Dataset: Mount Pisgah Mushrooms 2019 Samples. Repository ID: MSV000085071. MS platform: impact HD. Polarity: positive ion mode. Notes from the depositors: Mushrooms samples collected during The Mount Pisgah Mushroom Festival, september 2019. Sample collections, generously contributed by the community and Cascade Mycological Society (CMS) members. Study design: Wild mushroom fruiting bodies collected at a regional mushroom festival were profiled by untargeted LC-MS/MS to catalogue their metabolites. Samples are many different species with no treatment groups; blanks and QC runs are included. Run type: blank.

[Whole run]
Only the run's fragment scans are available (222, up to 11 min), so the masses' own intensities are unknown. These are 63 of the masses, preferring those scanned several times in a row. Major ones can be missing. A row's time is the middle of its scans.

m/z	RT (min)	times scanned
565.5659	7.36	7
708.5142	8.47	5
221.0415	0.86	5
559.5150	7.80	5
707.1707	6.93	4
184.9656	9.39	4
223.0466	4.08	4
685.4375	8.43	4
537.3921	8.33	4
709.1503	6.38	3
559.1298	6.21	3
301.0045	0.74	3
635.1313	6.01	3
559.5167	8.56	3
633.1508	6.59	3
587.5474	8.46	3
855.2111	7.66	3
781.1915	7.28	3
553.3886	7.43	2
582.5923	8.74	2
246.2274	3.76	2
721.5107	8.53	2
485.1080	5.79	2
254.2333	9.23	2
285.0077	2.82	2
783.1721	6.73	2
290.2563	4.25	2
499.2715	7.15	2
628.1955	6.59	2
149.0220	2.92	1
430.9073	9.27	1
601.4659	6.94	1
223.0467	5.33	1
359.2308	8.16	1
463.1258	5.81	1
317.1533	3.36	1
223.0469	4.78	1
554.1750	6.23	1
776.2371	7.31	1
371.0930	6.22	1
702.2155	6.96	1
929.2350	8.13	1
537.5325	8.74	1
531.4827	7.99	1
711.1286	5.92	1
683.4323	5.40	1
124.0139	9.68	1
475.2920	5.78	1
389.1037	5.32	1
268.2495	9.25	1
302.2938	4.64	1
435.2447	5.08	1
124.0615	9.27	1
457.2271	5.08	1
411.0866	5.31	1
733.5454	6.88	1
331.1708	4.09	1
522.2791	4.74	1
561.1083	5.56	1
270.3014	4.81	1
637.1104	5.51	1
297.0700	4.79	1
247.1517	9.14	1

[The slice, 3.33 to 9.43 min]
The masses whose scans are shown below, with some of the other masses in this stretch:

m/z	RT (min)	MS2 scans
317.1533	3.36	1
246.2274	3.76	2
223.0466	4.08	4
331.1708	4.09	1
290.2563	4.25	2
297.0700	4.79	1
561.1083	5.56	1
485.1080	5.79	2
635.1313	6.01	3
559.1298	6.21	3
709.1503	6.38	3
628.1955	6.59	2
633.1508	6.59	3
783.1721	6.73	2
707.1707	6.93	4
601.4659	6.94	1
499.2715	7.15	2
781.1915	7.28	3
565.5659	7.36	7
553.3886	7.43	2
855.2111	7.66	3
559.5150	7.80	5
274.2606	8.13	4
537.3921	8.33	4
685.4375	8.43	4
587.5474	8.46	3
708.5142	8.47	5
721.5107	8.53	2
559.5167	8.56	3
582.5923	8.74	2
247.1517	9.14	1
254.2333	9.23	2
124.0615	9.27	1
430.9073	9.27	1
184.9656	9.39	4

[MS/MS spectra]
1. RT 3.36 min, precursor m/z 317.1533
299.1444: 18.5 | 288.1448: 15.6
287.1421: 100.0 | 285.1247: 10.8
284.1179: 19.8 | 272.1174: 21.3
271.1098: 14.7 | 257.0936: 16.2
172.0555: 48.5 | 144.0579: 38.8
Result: Neutral losses: CH2O to 287.1421, C2H6O to 271.1098.

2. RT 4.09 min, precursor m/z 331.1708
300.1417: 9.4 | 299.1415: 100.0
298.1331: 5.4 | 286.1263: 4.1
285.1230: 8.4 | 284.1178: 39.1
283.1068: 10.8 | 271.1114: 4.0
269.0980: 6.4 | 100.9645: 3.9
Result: Tentative composition C23H23O2+.
Assigned peaks:
- 299.1415 C22H19O+

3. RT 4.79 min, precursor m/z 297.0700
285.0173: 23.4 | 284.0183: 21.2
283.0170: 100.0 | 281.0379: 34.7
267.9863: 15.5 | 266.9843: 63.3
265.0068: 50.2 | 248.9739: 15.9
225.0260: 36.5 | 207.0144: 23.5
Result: Likely metal adduct ion.

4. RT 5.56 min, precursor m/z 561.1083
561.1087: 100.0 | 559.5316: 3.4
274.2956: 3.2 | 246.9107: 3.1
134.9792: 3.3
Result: Likely inorganic or metal-containing ion.

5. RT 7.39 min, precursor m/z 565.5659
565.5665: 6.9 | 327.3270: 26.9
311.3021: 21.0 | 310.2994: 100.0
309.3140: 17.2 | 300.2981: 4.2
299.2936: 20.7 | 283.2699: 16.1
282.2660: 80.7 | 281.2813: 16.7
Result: Tentative formulas, best first: C36H73N2O2+, score 0.16.

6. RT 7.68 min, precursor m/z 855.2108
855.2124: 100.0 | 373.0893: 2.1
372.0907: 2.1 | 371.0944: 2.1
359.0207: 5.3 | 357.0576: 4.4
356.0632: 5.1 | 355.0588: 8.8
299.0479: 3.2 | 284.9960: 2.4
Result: Tentative composition C42H40NaO18+.
Assigned peaks:
- 855.2124 C42H40NaO18+ precursor
- 373.0893 C17H18NaO8+
- 371.0944 C14H20NaO10+
- 359.0207 C11H12NaO12+
- 357.0576 C16H14NaO8+

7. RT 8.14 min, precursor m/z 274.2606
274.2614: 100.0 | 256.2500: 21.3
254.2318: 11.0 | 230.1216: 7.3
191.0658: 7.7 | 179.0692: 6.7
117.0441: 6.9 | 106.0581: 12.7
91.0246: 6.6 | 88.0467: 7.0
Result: Neutral losses: H2O to 256.2500.

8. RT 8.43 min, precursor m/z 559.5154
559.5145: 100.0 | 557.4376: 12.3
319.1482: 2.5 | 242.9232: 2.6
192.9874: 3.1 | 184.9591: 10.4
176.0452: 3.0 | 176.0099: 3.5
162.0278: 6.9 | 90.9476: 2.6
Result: Likely inorganic or metal-containing ion. A better scan would help confirm this.

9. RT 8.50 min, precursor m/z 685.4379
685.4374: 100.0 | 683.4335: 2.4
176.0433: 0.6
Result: The ion is C42H63NaO4P+. This ion alone may not settle the call.

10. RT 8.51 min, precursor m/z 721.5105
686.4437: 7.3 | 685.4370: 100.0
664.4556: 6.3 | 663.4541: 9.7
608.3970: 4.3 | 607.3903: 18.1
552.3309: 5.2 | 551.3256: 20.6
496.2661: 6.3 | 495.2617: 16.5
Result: Tentative composition C44H70N2O4P+. This ion alone may not settle the call. Much of the strong signal is not assigned to this ion.

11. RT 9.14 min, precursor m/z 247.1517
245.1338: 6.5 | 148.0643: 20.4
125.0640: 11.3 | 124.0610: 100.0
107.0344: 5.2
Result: Not annotated.

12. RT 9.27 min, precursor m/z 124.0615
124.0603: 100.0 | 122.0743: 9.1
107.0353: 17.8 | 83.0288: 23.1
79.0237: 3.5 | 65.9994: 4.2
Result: Tentative composition C3H10NO4+. A better scan would help confirm this.

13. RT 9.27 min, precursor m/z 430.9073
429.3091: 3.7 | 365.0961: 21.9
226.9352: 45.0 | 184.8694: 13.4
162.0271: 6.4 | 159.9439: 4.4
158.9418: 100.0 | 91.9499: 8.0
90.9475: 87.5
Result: Likely inorganic or metal-containing ion.

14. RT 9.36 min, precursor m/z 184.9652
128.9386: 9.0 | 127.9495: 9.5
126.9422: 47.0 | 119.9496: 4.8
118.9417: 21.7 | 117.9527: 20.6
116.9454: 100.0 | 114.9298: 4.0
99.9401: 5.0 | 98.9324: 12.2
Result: Likely inorganic or metal-containing ion.

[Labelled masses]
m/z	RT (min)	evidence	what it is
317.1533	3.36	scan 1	unknown
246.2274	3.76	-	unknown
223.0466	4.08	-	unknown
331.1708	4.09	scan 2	tentatively C23H23O2+
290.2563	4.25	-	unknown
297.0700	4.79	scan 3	probably a metal adduct ion
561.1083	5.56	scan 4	probably an inorganic or metal-containing ion
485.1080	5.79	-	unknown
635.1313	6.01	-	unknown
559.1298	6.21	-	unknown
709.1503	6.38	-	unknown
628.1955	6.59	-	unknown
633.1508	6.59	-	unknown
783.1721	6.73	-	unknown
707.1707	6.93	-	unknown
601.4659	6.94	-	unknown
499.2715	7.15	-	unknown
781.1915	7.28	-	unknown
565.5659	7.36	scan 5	unknown
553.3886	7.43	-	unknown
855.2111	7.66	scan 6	tentatively C42H40NaO18+
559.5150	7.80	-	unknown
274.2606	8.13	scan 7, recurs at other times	unknown (perhaps background, or a peak's tail)
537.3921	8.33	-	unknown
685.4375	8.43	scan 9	probably C42H63NaO4P+
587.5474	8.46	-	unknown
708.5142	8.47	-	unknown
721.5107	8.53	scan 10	tentatively C44H70N2O4P+ (the spectrum may be mixed)
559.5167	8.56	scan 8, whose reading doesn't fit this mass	unknown
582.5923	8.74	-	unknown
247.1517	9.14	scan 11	unknown
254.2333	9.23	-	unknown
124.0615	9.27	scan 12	tentatively C3H10NO4+
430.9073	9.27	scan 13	probably an inorganic or metal-containing ion
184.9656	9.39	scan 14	probably an inorganic or metal-containing ion